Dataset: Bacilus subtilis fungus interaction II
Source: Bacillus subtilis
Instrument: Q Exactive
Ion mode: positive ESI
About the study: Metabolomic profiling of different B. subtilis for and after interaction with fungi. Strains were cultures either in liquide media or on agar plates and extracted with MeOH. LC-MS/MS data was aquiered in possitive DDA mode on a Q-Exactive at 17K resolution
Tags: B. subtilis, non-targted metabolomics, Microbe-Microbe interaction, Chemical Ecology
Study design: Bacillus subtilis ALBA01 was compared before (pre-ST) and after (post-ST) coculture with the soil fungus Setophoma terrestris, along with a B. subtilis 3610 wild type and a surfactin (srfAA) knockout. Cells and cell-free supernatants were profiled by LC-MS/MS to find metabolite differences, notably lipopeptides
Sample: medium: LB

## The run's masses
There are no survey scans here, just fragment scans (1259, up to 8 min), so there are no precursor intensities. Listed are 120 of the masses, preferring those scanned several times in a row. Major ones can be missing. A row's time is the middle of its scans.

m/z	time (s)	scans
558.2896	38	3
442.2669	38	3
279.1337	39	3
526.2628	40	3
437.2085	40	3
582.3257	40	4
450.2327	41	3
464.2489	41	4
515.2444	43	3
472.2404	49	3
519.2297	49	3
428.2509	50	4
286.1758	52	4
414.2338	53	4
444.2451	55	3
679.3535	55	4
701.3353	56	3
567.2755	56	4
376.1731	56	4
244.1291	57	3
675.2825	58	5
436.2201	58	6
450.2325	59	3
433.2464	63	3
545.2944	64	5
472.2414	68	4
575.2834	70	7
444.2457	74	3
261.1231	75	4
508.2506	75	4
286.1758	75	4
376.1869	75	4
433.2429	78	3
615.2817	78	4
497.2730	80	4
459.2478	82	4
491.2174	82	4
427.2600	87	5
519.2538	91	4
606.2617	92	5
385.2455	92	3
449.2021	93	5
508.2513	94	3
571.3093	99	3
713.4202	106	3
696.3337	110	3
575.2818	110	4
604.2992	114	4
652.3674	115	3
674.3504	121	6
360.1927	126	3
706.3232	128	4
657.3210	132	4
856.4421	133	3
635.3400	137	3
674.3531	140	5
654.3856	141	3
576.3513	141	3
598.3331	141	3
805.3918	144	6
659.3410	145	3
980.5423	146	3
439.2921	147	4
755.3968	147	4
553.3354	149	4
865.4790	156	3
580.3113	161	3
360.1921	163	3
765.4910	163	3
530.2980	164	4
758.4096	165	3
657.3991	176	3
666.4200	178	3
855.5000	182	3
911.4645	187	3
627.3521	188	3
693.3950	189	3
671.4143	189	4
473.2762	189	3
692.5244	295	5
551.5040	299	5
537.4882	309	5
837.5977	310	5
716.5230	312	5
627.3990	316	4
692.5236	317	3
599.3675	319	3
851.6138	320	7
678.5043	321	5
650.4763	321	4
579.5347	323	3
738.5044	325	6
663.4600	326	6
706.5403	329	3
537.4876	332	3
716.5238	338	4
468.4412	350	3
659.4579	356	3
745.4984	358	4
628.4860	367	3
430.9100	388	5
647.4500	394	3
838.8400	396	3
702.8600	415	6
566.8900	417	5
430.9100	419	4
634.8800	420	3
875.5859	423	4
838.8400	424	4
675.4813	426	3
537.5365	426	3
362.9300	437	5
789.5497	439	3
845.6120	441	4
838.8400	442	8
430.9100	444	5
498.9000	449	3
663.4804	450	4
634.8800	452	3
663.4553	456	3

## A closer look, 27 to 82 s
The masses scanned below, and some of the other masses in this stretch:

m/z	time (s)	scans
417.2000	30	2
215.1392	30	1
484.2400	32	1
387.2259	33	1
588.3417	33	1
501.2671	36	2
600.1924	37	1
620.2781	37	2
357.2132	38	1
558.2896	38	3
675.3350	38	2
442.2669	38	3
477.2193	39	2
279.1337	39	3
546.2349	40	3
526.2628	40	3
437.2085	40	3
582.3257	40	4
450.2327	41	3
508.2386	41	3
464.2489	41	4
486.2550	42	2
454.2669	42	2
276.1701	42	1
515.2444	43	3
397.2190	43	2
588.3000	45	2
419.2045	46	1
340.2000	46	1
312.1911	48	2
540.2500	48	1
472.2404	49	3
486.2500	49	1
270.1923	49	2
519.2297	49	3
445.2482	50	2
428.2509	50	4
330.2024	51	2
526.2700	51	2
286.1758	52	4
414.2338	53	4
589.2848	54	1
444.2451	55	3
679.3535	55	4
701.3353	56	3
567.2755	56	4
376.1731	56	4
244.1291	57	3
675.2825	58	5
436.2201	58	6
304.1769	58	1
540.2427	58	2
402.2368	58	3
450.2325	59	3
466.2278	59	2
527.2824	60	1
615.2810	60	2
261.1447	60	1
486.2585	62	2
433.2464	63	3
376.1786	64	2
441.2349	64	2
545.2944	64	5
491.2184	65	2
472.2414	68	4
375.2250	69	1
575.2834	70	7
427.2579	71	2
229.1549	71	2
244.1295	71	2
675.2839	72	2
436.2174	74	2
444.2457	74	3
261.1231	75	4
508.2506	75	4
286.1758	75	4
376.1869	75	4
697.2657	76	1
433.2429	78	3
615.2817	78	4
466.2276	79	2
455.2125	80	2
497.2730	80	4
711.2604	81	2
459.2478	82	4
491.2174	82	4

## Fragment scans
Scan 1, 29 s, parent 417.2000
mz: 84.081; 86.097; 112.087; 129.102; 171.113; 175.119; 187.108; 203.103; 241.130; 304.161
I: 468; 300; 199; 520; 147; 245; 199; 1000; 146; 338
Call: By mass alone: 86.097 C5H12N+, 84.081 C5H10N+. Possible markers: 86.097 (leucine or isoleucine immonium), 84.081 (lysine or pipecolate immonium).

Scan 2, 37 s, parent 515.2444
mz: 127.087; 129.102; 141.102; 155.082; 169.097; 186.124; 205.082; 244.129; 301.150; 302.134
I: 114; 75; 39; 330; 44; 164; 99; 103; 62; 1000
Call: Ion C21H35N6O9+, likely [M+H]+ of C21H34N6O9; structure open. Likely class: Carboxylic acids and derivatives. A better scan would help confirm this.
Structure candidates for C21H34N6O9 [M+H]+, most likely first:
- CC(C)C(NC(=O)C(N)CC(N)=O)C(=O)N1CCCC1C(=O)NCC(=O)NC(CCC(=O)O)C(=O)O (in silico), p=17%
- something else, p=83%
Peak assignments:
- 127.087 = C6H11N2O+
- 129.102 = C6H13N2O+
- 155.082 = C7H11N2O2+
- 169.097 = C8H13N2O2+
- 186.124 = C8H16N3O2+
- 244.129 = C10H18N3O4+
- 302.134 = C12H20N3O6+

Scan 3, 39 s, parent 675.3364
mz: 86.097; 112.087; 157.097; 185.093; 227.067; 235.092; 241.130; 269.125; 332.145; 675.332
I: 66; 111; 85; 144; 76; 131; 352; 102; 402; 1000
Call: Ion C27H47N8O12+, likely [M+H]+ of C27H46N8O12; structure open. Likely class: Polypeptides. A better scan would help confirm this.
Structure candidates for C27H46N8O12 [M+H]+, most likely first:
- CCC(C)C(NC(=O)C(CCC(=O)O)NC(=O)C(N)CCCNC(=N)N)C(=O)NC(CCC(=O)O)C(=O)NC(CCC(=O)O)C(=O)O (in silico), p=6%
- CC(C)CC(NC(=O)C(CCC(=O)O)NC(=O)C(N)CCCN=C(N)N)C(=O)NC(CCC(=O)O)C(=O)NC(CCC(=O)O)C(=O)O, p=6%
- something else, p=88%
Peak assignments:
- 86.097 = C5H12N+
- 112.087 = C5H10N3+
- 157.097 = C7H13N2O2+
- 185.093 = C8H13N2O3+
- 675.332 = precursor

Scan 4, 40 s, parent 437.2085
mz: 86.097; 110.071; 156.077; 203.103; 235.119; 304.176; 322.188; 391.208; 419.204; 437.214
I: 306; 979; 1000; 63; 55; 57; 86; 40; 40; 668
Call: By mass alone: 86.097 C5H12N+. Possible markers: 86.097 (leucine or isoleucine immonium). Formula candidates: C25H29N2O5+ 0.46.

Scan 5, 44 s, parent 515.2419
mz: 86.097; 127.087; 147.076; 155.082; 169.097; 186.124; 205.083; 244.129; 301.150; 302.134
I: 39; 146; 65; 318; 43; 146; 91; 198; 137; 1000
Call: Ion C21H35N6O9+, likely [M+H]+ of C21H34N6O9; structure open. A better scan would help confirm this.
Structure candidates for C21H34N6O9 [M+H]+, most likely first:
- CC(C)C(NC(=O)C(N)CC(N)=O)C(=O)N1CCCC1C(=O)NCC(=O)NC(CCC(=O)O)C(=O)O (in silico), p=15%
- something else, p=85%
Peak assignments:
- 127.087 = C6H11N2O+
- 147.076 = C5H11N2O3+
- 155.082 = C7H11N2O2+
- 169.097 = C8H13N2O2+
- 186.124 = C8H16N3O2+
- 244.129 = C10H18N3O4+
- 302.134 = C12H20N3O6+

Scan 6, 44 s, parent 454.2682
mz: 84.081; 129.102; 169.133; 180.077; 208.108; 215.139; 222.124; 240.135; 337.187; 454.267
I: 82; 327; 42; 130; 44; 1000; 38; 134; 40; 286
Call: Ion C21H36N5O6+, likely [M+H]+ of C21H35N5O6; structure open. A better scan would help confirm this.
Structure candidates for C21H35N5O6 [M+H]+, most likely first:
- CC(C)C(NC(=O)C1CCCN1C(=O)C(CCCCN)NC(=O)C1CCC(=O)N1)C(=O)O (in silico), p=18%
- something else, p=82%
Peak assignments:
- 84.081 = C5H10N+
- 129.102 = C6H13N2O+
- 169.133 = C9H17N2O+
- 180.077 = C8H10N3O2+
- 208.108 = C10H14N3O2+
- 215.139 = C10H19N2O3+
- 240.135 = C11H18N3O3+
- 337.187 = C16H25N4O4+
- 454.267 = precursor

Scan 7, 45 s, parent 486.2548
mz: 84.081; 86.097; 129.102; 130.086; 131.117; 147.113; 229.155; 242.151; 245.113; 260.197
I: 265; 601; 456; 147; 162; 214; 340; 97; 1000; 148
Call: Ion C21H36N5O8+, likely [M+H]+ of C21H35N5O8; structure open.
Structure candidates for C21H35N5O8 [M+H]+, most likely first:
- CC(C)CC(N)C(=O)NC(CCC(N)=O)C(=O)N1CCCC1C(=O)NC(CCC(=O)O)C(=O)O (in silico), p=8%
- CCC(C)C(N)C(=O)NC(CCC(N)=O)C(=O)N1CCCC1C(=O)NC(CCC(=O)O)C(=O)O (in silico), p=4%
- something else, p=88%
Peak assignments:
- 84.081 = C5H10N+
- 86.097 = C5H12N+
- 129.102 = C6H13N2O+
- 130.086 = C6H12NO2+
- 131.117 = C6H15N2O+
- 147.113 = C6H15N2O2+
- 229.155 = C11H21N2O3+
- 242.151 = C11H20N3O3+
- 245.113 = C10H17N2O5+
- 260.197 = C12H26N3O3+

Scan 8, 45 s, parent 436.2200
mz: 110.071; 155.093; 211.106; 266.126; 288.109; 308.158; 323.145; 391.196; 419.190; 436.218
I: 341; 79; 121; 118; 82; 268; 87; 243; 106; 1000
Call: Neutral losses: CH3NO to 391.196.

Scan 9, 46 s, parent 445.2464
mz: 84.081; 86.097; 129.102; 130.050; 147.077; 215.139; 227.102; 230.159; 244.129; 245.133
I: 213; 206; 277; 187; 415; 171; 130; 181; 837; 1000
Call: Ion C19H34N5O7+, likely [M+H]+ of C19H33N5O7; structure open. The selected precursor is its M+1 isotope peak.

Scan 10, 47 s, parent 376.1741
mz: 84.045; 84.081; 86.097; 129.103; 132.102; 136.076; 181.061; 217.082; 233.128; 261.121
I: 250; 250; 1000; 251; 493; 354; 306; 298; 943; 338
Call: Ion formula probably C15H26N3O8+. A better scan would help confirm this.
Structure candidates for C15H25N3O8 [M+H]+, most likely first:
- Glu-Asp-Ile, CCC(C)C(NC(=O)C(CC(=O)O)NC(=O)C(N)CCC(=O)O)C(=O)O, p=17%
- Glu-Asp-Leu, CC(C)CC(NC(=O)C(CC(=O)O)NC(=O)C(N)CCC(=O)O)C(=O)O, p=5%
- something else, p=78%
Peak assignments:
- 84.045 = C4H6NO+
- 84.081 = C5H10N+
- 86.097 = C5H12N+
- 129.103 = C6H13N2O+
- 132.102 = C6H14NO2+
- 136.076 = C8H10NO+
- 181.061 = C8H9N2O3+
- 217.082 = C8H13N2O5+
- 233.128 = C13H17N2O2+

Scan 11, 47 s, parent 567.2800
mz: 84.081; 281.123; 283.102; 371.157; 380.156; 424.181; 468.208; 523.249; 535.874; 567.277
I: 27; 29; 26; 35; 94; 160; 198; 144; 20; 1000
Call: Ion C23H40N6NaO9+, likely [M+Na]+ of C23H40N6O9; structure open.
Structure candidates for C23H40N6O9 [M+Na]+, most likely first:
- CC(C)C(NC(=O)C1CCCN1C(=O)C(NC(=O)C(CCC(N)=O)NC(=O)C(N)C(C)O)C(C)O)C(=O)O (in silico), p=18%
- something else, p=82%
Peak assignments:
- 84.081 = C5H10N+
- 567.277 = precursor

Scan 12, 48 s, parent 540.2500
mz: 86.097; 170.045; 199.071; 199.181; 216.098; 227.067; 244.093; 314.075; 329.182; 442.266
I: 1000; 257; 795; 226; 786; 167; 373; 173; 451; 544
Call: Ion C20H39N5O10P+, likely [M+H]+ of C20H38N5O10P; structure open.
Peak assignments:
- 86.097 = C5H12N+
- 199.181 = C11H23N2O+
- 314.075 = C8H17N3O8P+
- 442.266 = C20H36N5O6+ loss of H3PO4

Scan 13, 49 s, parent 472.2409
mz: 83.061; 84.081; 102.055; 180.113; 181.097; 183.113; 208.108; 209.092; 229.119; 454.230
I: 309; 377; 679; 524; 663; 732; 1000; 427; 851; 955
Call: Ion C20H34N5O8+, likely [M+H]+ of C20H33N5O8; structure open.
Structure candidates for C20H33N5O8 [M+H]+, most likely first:
- CC(C)C(NC(=O)C(CCC(=O)O)NC(=O)C1CCCN1C(=O)C(N)CCC(N)=O)C(=O)O (in silico), p=13%
- CC(C)C(NC(=O)C(CCC(=O)O)NC(=O)C(CCC(N)=O)NC(=O)C1CCCN1)C(=O)O (in silico), p=3%
- something else, p=84%
Peak assignments:
- 83.061 = C4H7N2+
- 84.081 = C5H10N+
- 102.055 = C4H8NO2+
- 180.113 = C9H14N3O+
- 181.097 = C9H13N2O2+
- 183.113 = C9H15N2O2+
- 208.108 = C10H14N3O2+
- 209.092 = C10H13N2O3+
- 229.119 = C10H17N2O4+
- 454.230 = C20H32N5O7+ loss of H2O

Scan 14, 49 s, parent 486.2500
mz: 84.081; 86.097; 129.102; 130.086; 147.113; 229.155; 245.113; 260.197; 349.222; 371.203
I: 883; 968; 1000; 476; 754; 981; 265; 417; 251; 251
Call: By mass alone: 86.097 C5H12N+, 84.081 C5H10N+. Possible markers: 86.097 (leucine or isoleucine immonium), 84.081 (lysine or pipecolate immonium).

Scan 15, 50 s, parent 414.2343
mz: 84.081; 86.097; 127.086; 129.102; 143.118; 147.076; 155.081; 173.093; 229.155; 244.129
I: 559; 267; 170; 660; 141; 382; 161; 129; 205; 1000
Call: By mass alone: 86.097 C5H12N+, 84.081 C5H10N+. Possible markers: 86.097 (leucine or isoleucine immonium), 84.081 (lysine or pipecolate immonium).

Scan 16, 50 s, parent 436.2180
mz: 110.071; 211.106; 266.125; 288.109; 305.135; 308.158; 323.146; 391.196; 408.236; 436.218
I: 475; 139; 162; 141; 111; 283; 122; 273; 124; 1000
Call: Neutral losses: CH3NO to 391.196.

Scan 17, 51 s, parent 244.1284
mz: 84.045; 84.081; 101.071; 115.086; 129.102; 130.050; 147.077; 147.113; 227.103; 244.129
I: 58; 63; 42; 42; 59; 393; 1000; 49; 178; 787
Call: Tentatively Pro-Gln, NC(=O)CCC(NC(=O)C1CCCN1)C(=O)O or a related isomer (C10H17N3O4, [M+H]+). Likely class: Carboxylic acids and derivatives.
Peak assignments:
- 84.045 = C4H6NO+
- 84.081 = C5H10N+
- 101.071 = C4H9N2O+
- 115.086 = C5H11N2O+
- 129.102 = C6H13N2O+
- 130.050 = C5H8NO3+
- 147.077 = C5H11N2O3+ loss of C5H7NO
- 147.113 = C6H15N2O2+ loss of C4H3NO2
- 227.103 = C10H15N2O4+ loss of NH3
- 244.129 = precursor

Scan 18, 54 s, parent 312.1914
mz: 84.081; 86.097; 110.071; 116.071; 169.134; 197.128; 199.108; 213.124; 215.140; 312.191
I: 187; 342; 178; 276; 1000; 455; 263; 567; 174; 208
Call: Ion C15H26N3O4+, likely [M+H]+ of C15H25N3O4; structure open.
Peak assignments:
- 84.081 = C5H10N+
- 86.097 = C5H12N+
- 110.071 = C5H8N3+
- 116.071 = C5H10NO2+
- 169.134 = C9H17N2O+
- 197.128 = C10H17N2O2+
- 199.108 = C9H15N2O3+
- 213.124 = C10H17N2O3+ loss of C5H9NO
- 215.140 = C10H19N2O3+ loss of C5H7NO
- 312.191 = precursor

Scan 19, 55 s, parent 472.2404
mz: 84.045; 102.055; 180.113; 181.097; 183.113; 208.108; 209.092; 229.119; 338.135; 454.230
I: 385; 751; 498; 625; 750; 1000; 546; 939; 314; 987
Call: Ion C20H34N5O8+, likely [M+H]+ of C20H33N5O8; structure open.
Structure candidates for C20H33N5O8 [M+H]+, most likely first:
- CC(C)C(NC(=O)C(CCC(=O)O)NC(=O)C1CCCN1C(=O)C(N)CCC(N)=O)C(=O)O (in silico), p=13%
- CC(C)C(NC(=O)C(CCC(=O)O)NC(=O)C(CCC(N)=O)NC(=O)C1CCCN1)C(=O)O (in silico), p=3%
- something else, p=84%
Peak assignments:
- 84.045 = C4H6NO+
- 102.055 = C4H8NO2+
- 180.113 = C9H14N3O+
- 181.097 = C9H13N2O2+
- 183.113 = C9H15N2O2+
- 208.108 = C10H14N3O2+
- 209.092 = C10H13N2O3+
- 229.119 = C10H17N2O4+
- 338.135 = C15H20N3O6+
- 454.230 = C20H32N5O7+ loss of H2O

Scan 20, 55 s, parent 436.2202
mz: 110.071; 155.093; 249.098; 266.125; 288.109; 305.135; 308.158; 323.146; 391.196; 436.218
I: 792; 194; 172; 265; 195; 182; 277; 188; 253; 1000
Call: Neutral losses: CH3NO to 391.196.

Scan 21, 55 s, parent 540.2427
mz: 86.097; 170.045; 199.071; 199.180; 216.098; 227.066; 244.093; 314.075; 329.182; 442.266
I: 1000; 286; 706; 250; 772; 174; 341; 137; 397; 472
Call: Ion C20H39N5O10P+, likely [M+H]+ of C20H38N5O10P; structure open.
Peak assignments:
- 86.097 = C5H12N+
- 199.180 = C11H23N2O+
- 314.075 = C8H17N3O8P+
- 442.266 = C20H36N5O6+ loss of H3PO4

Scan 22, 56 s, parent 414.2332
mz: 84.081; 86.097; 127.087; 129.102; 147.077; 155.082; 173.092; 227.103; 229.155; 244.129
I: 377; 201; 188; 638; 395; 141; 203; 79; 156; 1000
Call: By mass alone: 86.097 C5H12N+, 84.081 C5H10N+. Possible markers: 86.097 (leucine or isoleucine immonium), 84.081 (lysine or pipecolate immonium).

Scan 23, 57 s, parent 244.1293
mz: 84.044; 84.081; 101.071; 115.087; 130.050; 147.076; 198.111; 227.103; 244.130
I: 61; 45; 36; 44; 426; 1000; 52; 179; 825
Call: Tentatively Pro-Gln, NC(=O)CCC(NC(=O)C1CCCN1)C(=O)O or a related isomer (C10H17N3O4, [M+H]+).
Peak assignments:
- 84.044 = C4H6NO+
- 84.081 = C5H10N+
- 115.087 = C5H11N2O+
- 130.050 = C5H8NO3+
- 147.076 = C5H11N2O3+ loss of C5H7NO
- 227.103 = C10H15N2O4+ loss of NH3
- 244.130 = precursor

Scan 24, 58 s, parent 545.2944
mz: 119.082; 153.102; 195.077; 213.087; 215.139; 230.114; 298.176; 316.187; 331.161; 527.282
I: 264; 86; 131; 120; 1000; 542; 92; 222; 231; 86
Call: Ion C23H41N6O9+, likely [M+H]+ of C23H40N6O9; structure open. A better scan would help confirm this.
Peak assignments:
- 119.082 = C4H11N2O2+
- 153.102 = C8H13N2O+
- 195.077 = C9H11N2O3+
- 215.139 = C10H19N2O3+
- 230.114 = C9H16N3O4+
- 298.176 = C14H24N3O4+
- 316.187 = C14H26N3O5+
- 331.161 = C13H23N4O6+
- 527.282 = C23H39N6O8+ loss of H2O

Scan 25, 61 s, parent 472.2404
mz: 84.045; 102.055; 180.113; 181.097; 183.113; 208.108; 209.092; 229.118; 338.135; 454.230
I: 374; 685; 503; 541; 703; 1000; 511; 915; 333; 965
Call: Ion C20H34N5O8+, likely [M+H]+ of C20H33N5O8; structure open.
Structure candidates for C20H33N5O8 [M+H]+, most likely first:
- CC(C)C(NC(=O)C(CCC(=O)O)NC(=O)C1CCCN1C(=O)C(N)CCC(N)=O)C(=O)O (in silico), p=13%
- CC(C)C(NC(=O)C(CCC(=O)O)NC(=O)C(CCC(N)=O)NC(=O)C1CCCN1)C(=O)O (in silico), p=3%
- something else, p=84%
Peak assignments:
- 84.045 = C4H6NO+
- 102.055 = C4H8NO2+
- 180.113 = C9H14N3O+
- 181.097 = C9H13N2O2+
- 183.113 = C9H15N2O2+
- 208.108 = C10H14N3O2+
- 209.092 = C10H13N2O3+
- 229.118 = C10H17N2O4+
- 338.135 = C15H20N3O6+
- 454.230 = C20H32N5O7+ loss of H2O

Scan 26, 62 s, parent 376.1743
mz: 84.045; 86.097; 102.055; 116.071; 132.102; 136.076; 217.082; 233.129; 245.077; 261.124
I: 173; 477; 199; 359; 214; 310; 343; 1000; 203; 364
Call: Ion formula probably C15H26N3O8+. A better scan would help confirm this.
Structure candidates for C15H25N3O8 [M+H]+, most likely first:
- Glu-Asp-Ile, CCC(C)C(NC(=O)C(CC(=O)O)NC(=O)C(N)CCC(=O)O)C(=O)O, p=15%
- Glu-Asp-Leu, CC(C)CC(NC(=O)C(CC(=O)O)NC(=O)C(N)CCC(=O)O)C(=O)O, p=5%
- something else, p=80%
Peak assignments:
- 84.045 = C4H6NO+
- 86.097 = C5H12N+
- 102.055 = C4H8NO2+
- 116.071 = C5H10NO2+
- 132.102 = C6H14NO2+
- 136.076 = C8H10NO+
- 217.082 = C8H13N2O5+
- 233.129 = C13H17N2O2+
- 245.077 = C9H13N2O6+
- 261.124 = C14H17N2O3+

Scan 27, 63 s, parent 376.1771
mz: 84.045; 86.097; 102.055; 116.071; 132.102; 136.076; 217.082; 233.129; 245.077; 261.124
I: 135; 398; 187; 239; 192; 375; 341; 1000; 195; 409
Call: By mass alone: 116.071 C5H10NO2+, 102.055 C4H8NO2+, 86.097 C5H12N+, 84.045 C4H6NO+. Possible markers: 86.097 (leucine or isoleucine immonium).

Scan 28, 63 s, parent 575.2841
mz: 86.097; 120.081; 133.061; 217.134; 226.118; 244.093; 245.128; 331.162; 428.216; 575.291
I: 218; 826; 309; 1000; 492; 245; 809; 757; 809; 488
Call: Likely NC(=O)CCC(NC(=O)C1CCCN1C(=O)C1CCCN1C(=O)C(N)Cc1ccccc1)C(=O)NC(CO)C(=O)O or a close isomer (C27H38N6O8, [M+H]+). Likely class: Polypeptides.
Peak assignments:
- 86.097 = C5H12N+
- 120.081 = C8H10N+
- 133.061 = C4H9N2O3+
- 217.134 = C13H17N2O+
- 226.118 = C10H16N3O3+
- 244.093 = C9H14N3O5+
- 245.128 = C14H17N2O2+
- 331.162 = C13H23N4O6+

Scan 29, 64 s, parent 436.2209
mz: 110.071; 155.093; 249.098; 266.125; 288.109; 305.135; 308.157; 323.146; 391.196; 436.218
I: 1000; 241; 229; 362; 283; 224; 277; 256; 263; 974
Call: Ion C18H31N5NaO6+, likely [M+Na]+ of C18H31N5O6; structure open. A better scan would help confirm this.
Peak assignments:
- 110.071 = C5H8N3+
- 155.093 = C6H11N4O+
- 391.196 = C17H28N4NaO5+ loss of CH3NO
- 436.218 = precursor

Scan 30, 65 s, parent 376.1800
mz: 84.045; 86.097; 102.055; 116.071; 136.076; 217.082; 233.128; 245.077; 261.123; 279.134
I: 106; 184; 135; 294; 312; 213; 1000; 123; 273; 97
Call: By mass alone: 116.071 C5H10NO2+, 102.055 C4H8NO2+, 86.097 C5H12N+, 84.045 C4H6NO+. Possible markers: 86.097 (leucine or isoleucine immonium).

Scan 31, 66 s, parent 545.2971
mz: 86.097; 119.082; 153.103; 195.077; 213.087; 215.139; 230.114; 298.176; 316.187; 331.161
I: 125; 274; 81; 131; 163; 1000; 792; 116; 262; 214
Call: Ion C23H41N6O9+, likely [M+H]+ of C23H40N6O9; structure open. Likely class: Carboxylic acids and derivatives. A better scan would help confirm this.
Structure candidates for C23H40N6O9 [M+H]+, most likely first:
- CC(C)C(NC(=O)C1CCCN1C(=O)C(NC(=O)C(CCC(N)=O)NC(=O)C(N)C(C)O)C(C)O)C(=O)O (in silico), p=19%
- something else, p=81%
Peak assignments:
- 86.097 = C5H12N+
- 119.082 = C4H11N2O2+
- 153.103 = C8H13N2O+
- 195.077 = C9H11N2O3+
- 215.139 = C10H19N2O3+
- 230.114 = C9H16N3O4+
- 298.176 = C14H24N3O4+
- 316.187 = C14H26N3O5+

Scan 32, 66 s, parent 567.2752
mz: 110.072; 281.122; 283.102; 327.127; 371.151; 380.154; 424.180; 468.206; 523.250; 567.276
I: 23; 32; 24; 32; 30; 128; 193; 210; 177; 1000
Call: Ion C23H40N6NaO9+, likely [M+Na]+ of C23H40N6O9; structure open. A better scan would help confirm this.
Structure candidates for C23H40N6O9 [M+Na]+, most likely first:
- CC(C)C(NC(=O)C1CCCN1C(=O)C(NC(=O)C(CCC(N)=O)NC(=O)C(N)C(C)O)C(C)O)C(=O)O (in silico), p=13%
- something else, p=87%
Peak assignments:
- 110.072 = C5H8N3+
- 567.276 = precursor

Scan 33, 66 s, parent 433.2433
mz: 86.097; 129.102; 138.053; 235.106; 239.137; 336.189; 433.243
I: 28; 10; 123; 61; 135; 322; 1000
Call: Tentatively CC(C)C(N)C(=O)NC(C(=O)N1CCCC1C(=O)N1CCCC1C(=O)O)C(C)C or a related isomer (C20H34N4O5, [M+Na]+). Likely class: Polypeptides.
Peak assignments:
- 86.097 = C5H12N+
- 138.053 = C5H9NNaO2+
- 433.243 = precursor

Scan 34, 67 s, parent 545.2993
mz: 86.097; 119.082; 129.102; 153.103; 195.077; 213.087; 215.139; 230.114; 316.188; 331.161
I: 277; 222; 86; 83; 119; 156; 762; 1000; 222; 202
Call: Ion C23H41N6O9+, likely [M+H]+ of C23H40N6O9; structure open. A better scan would help confirm this.
Structure candidates for C23H40N6O9 [M+H]+, most likely first:
- CC(C)C(NC(=O)C1CCCN1C(=O)C(NC(=O)C(CCC(N)=O)NC(=O)C(N)C(C)O)C(C)O)C(=O)O (in silico), p=18%
- something else, p=82%
Peak assignments:
- 86.097 = C5H12N+
- 119.082 = C4H11N2O2+
- 129.102 = C6H13N2O+
- 153.103 = C8H13N2O+
- 195.077 = C9H11N2O3+
- 215.139 = C10H19N2O3+
- 230.114 = C9H16N3O4+
- 316.188 = C14H26N3O5+
- 331.161 = C13H23N4O6+

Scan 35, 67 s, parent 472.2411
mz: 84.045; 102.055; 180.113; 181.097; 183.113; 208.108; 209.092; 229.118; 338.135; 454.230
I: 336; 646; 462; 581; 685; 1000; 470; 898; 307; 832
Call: Ion C20H34N5O8+, likely [M+H]+ of C20H33N5O8; structure open.
Structure candidates for C20H33N5O8 [M+H]+, most likely first:
- CC(C)C(NC(=O)C(CCC(=O)O)NC(=O)C1CCCN1C(=O)C(N)CCC(N)=O)C(=O)O (in silico), p=13%
- CC(C)C(NC(=O)C(CCC(=O)O)NC(=O)C(CCC(N)=O)NC(=O)C1CCCN1)C(=O)O (in silico), p=3%
- something else, p=84%
Peak assignments:
- 84.045 = C4H6NO+
- 102.055 = C4H8NO2+
- 180.113 = C9H14N3O+
- 181.097 = C9H13N2O2+
- 183.113 = C9H15N2O2+
- 208.108 = C10H14N3O2+
- 209.092 = C10H13N2O3+
- 229.118 = C10H17N2O4+
- 338.135 = C15H20N3O6+
- 454.230 = C20H32N5O7+ loss of H2O

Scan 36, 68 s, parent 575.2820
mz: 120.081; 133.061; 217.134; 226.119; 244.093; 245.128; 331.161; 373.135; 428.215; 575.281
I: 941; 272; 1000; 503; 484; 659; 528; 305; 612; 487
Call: Likely NC(=O)CCC(NC(=O)C1CCCN1C(=O)C1CCCN1C(=O)C(N)Cc1ccccc1)C(=O)NC(CO)C(=O)O or a close isomer (C27H38N6O8, [M+H]+). Likely class: Polypeptides.
Peak assignments:
- 120.081 = C8H10N+
- 133.061 = C4H9N2O3+
- 217.134 = C13H17N2O+
- 226.119 = C10H16N3O3+
- 244.093 = C9H14N3O5+
- 245.128 = C14H17N2O2+
- 331.161 = C13H23N4O6+
- 373.135 = C14H21N4O8+
- 575.281 = precursor

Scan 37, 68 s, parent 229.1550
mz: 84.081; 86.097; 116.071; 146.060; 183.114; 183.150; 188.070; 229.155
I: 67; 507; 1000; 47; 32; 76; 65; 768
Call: Tentatively H-Ile-Pro-OH, CCC(C)C(N)C(=O)N1CCCC1C(=O)O or a related isomer (C11H20N2O3, [M+H]+). Likely class: Carboxylic acids and derivatives.
Structure candidates for C11H20N2O3 [M+H]+, most likely first:
- H-Ile-Pro-OH, CCC(C)C(N)C(=O)N1CCCC1C(=O)O, p=18%
- Leucylproline, CC(C)CC(N)C(=O)N1CCCC1C(=O)O, p=14%
- something else, p=68%
Peak assignments:
- 84.081 = C5H10N+
- 86.097 = C5H12N+
- 116.071 = C5H10NO2+
- 183.150 = C10H19N2O+ loss of CH2O2
- 229.155 = precursor

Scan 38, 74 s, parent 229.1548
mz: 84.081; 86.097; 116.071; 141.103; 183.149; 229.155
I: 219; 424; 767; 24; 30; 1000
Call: Tentatively H-Ile-Pro-OH, CCC(C)C(N)C(=O)N1CCCC1C(=O)O or a related isomer (C11H20N2O3, [M+H]+).
Structure candidates for C11H20N2O3 [M+H]+, most likely first:
- H-Ile-Pro-OH, CCC(C)C(N)C(=O)N1CCCC1C(=O)O, p=18%
- Leucylproline, CC(C)CC(N)C(=O)N1CCCC1C(=O)O, p=14%
- something else, p=68%
Peak assignments:
- 84.081 = C5H10N+
- 86.097 = C5H12N+
- 116.071 = C5H10NO2+
- 229.155 = precursor

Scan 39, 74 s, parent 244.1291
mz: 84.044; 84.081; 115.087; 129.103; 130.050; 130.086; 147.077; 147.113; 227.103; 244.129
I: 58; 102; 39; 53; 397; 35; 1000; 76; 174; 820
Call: Tentatively Pro-Gln, NC(=O)CCC(NC(=O)C1CCCN1)C(=O)O or a related isomer (C10H17N3O4, [M+H]+). Likely class: Carboxylic acids and derivatives.
Peak assignments:
- 84.044 = C4H6NO+
- 84.081 = C5H10N+
- 129.103 = C6H13N2O+
- 130.050 = C5H8NO3+
- 147.077 = C5H11N2O3+ loss of C5H7NO
- 147.113 = C6H15N2O2+ loss of C4H3NO2
- 227.103 = C10H15N2O4+ loss of NH3
- 244.129 = precursor

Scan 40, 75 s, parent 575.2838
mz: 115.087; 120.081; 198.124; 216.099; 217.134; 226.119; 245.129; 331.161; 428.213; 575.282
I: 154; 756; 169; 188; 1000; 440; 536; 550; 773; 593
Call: Tentatively NC(=O)CCC(NC(=O)C1CCCN1C(=O)C1CCCN1C(=O)C(N)Cc1ccccc1)C(=O)NC(CO)C(=O)O or a related isomer (C27H38N6O8, [M+H]+). A better scan would help confirm this.
Peak assignments:
- 115.087 = C5H11N2O+
- 120.081 = C8H10N+
- 198.124 = C9H16N3O2+
- 216.099 = C8H14N3O4+
- 217.134 = C13H17N2O+
- 226.119 = C10H16N3O3+
- 245.129 = C14H17N2O2+
- 331.161 = C13H23N4O6+
- 428.213 = C18H30N5O7+
- 575.282 = precursor

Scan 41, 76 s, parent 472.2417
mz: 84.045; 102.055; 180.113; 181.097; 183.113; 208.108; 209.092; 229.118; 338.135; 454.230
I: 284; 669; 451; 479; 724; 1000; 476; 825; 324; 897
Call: Ion formula probably C20H34N5O8+. A better scan would help confirm this.
Peak assignments:
- 84.045 = C4H6NO+
- 102.055 = C4H8NO2+
- 180.113 = C9H14N3O+
- 181.097 = C9H13N2O2+
- 183.113 = C9H15N2O2+
- 208.108 = C10H14N3O2+
- 209.092 = C10H13N2O3+
- 229.118 = C10H17N2O4+
- 338.135 = C15H20N3O6+
- 454.230 = C20H32N5O7+ loss of H2O

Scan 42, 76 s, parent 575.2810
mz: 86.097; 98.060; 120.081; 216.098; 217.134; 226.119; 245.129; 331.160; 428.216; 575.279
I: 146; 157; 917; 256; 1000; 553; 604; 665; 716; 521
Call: Likely NC(=O)CCC(NC(=O)C1CCCN1C(=O)C1CCCN1C(=O)C(N)Cc1ccccc1)C(=O)NC(CO)C(=O)O or a close isomer (C27H38N6O8, [M+H]+). Likely class: Polypeptides.
Peak assignments:
- 86.097 = C5H12N+
- 98.060 = C5H8NO+
- 120.081 = C8H10N+
- 216.098 = C8H14N3O4+
- 217.134 = C13H17N2O+
- 226.119 = C10H16N3O3+
- 245.129 = C14H17N2O2+
- 575.279 = precursor

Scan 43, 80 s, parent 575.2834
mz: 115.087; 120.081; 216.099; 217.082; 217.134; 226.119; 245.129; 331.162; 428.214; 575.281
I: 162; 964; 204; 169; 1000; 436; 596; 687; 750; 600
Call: Likely NC(=O)CCC(NC(=O)C1CCCN1C(=O)C1CCCN1C(=O)C(N)Cc1ccccc1)C(=O)NC(CO)C(=O)O or a close isomer (C27H38N6O8, [M+H]+). Likely class: Polypeptides.
Peak assignments:
- 115.087 = C5H11N2O+
- 120.081 = C8H10N+
- 216.099 = C8H14N3O4+
- 217.134 = C13H17N2O+
- 226.119 = C10H16N3O3+
- 245.129 = C14H17N2O2+
- 331.162 = C13H23N4O6+
- 428.214 = C18H30N5O7+
- 575.281 = precursor

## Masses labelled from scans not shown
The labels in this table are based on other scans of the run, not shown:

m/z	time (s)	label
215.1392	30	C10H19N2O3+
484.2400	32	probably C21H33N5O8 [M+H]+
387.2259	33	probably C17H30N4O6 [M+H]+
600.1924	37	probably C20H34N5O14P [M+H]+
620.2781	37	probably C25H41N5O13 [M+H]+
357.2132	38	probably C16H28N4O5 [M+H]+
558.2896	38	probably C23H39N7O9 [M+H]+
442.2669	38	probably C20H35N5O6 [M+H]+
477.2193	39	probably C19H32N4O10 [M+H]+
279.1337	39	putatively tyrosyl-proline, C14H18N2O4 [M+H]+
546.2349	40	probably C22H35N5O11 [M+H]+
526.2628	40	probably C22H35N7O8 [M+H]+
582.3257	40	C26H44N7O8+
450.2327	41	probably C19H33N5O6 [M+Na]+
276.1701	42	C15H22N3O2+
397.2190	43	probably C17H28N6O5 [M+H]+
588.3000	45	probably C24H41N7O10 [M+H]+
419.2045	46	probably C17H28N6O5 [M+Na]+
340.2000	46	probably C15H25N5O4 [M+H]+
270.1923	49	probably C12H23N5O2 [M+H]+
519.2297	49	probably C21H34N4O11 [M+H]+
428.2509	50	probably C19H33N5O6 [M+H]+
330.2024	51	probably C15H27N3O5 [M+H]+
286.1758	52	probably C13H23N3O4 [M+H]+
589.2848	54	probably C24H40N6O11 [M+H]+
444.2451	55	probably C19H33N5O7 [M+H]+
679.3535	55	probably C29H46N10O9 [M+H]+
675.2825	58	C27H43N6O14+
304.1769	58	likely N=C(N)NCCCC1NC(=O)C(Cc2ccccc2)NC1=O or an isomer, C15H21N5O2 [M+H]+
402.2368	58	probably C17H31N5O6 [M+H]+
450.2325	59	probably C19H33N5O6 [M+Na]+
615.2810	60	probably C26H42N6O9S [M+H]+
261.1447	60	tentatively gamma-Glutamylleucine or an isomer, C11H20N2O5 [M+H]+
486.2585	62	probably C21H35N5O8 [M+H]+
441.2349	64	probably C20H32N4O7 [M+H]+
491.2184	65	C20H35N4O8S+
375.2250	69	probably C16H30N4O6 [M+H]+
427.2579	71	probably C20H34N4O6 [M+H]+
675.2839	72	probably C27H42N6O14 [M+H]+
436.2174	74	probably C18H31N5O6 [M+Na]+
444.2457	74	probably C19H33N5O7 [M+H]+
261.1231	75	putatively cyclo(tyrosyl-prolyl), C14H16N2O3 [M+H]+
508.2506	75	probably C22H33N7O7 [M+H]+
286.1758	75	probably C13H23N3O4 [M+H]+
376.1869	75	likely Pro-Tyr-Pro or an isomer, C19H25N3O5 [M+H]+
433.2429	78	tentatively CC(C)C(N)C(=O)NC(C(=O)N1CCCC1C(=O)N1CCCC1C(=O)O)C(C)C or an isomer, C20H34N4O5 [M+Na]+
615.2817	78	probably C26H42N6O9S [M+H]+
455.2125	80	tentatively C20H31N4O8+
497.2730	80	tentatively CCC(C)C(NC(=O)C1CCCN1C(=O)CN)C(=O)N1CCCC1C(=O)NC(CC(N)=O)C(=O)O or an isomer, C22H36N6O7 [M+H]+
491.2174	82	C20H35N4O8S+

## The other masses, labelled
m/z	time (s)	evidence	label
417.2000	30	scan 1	unknown
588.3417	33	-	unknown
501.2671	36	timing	probably [M+NH4]+ of the molecule that gives 484.2400 (C21H33N5O8)
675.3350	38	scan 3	probably C27H46N8O12 [M+H]+
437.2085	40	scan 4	unknown
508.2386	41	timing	probably [M+Na]+ of the molecule that gives 486.2550 (C21H35N5O8)
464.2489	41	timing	probably [M+Na]+ of the molecule that gives 442.2669 (C20H35N5O6)
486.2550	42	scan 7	probably C21H35N5O8 [M+H]+
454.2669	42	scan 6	probably C21H35N5O6 [M+H]+
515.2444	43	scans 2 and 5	probably C21H34N6O9 [M+H]+
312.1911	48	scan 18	probably C15H25N3O4 [M+H]+
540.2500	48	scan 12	probably C20H38N5O10P [M+H]+
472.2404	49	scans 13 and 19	probably C20H33N5O8 [M+H]+
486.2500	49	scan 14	unknown
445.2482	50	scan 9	perhaps an isotope peak of C19H34N5O7+
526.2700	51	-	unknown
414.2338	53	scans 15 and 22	unknown
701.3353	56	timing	probably [M+Na]+ of the molecule that gives 679.3535 (C29H46N10O9)
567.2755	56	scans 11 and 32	probably C23H40N6O9 [M+Na]+
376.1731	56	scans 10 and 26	tentatively C15H26N3O8+
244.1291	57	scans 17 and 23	tentatively Pro-Gln or an isomer, C10H17N3O4 [M+H]+
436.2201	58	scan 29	probably C18H31N5O6 [M+Na]+
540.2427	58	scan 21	probably C20H38N5O10P [M+H]+
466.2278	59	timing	probably [M+Na]+ of the molecule that gives 444.2451 (C19H33N5O7)
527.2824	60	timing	probably [M+H-H2O]+ of the molecule that gives 545.2944 (C23H40N6O9)
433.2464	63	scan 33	tentatively CC(C)C(N)C(=O)NC(C(=O)N1CCCC1C(=O)N1CCCC1C(=O)O)C(C)C or an isomer, C20H34N4O5 [M+Na]+
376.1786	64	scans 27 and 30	unknown
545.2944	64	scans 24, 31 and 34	probably C23H40N6O9 [M+H]+
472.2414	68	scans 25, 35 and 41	probably C20H33N5O8 [M+H]+
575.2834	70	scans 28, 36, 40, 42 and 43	likely NC(=O)CCC(NC(=O)C1CCCN1C(=O)C1CCCN1C(=O)C(N)Cc1ccccc1)C(=O)NC(CO)C(=O)O or an isomer, C27H38N6O8 [M+H]+
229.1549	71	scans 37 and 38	tentatively H-Ile-Pro-OH or an isomer, C11H20N2O3 [M+H]+
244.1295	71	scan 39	tentatively Pro-Gln or an isomer, C10H17N3O4 [M+H]+
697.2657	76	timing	probably [M+Na]+ of the molecule that gives 675.2839 (C27H42N6O14)
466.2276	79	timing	probably [M+Na]+ of the molecule that gives 444.2457 (C19H33N5O7)
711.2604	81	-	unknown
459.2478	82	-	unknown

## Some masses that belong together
- At 32 s, 2 masses probably come from one molecule, C21H33N5O8: 484.2400 [M+H]+ and 501.2671 [M+NH4]+.
- At 38 s, 2 masses probably come from one molecule, C20H35N5O6: 442.2669 [M+H]+ and 464.2489 [M+Na]+.
- At 42 s, 2 masses probably come from one molecule, C21H35N5O8: 486.2550 [M+H]+ and 508.2386 [M+Na]+.
- At 55 s, 2 masses probably come from one molecule, C19H33N5O7: 444.2451 [M+H]+ and 466.2278 [M+Na]+.
- At 55 s, 2 masses probably come from one molecule, C29H46N10O9: 679.3535 [M+H]+ and 701.3353 [M+Na]+.
- At 64 s, 2 masses probably come from one molecule, C23H40N6O9: 545.2944 [M+H]+ and 527.2824 [M+H-H2O]+.
- At 72 s, 2 masses probably come from one molecule, C27H42N6O14: 675.2839 [M+H]+ and 697.2657 [M+Na]+.
- At 74 s, 2 masses probably come from one molecule, C19H33N5O7: 444.2457 [M+H]+ and 466.2276 [M+Na]+.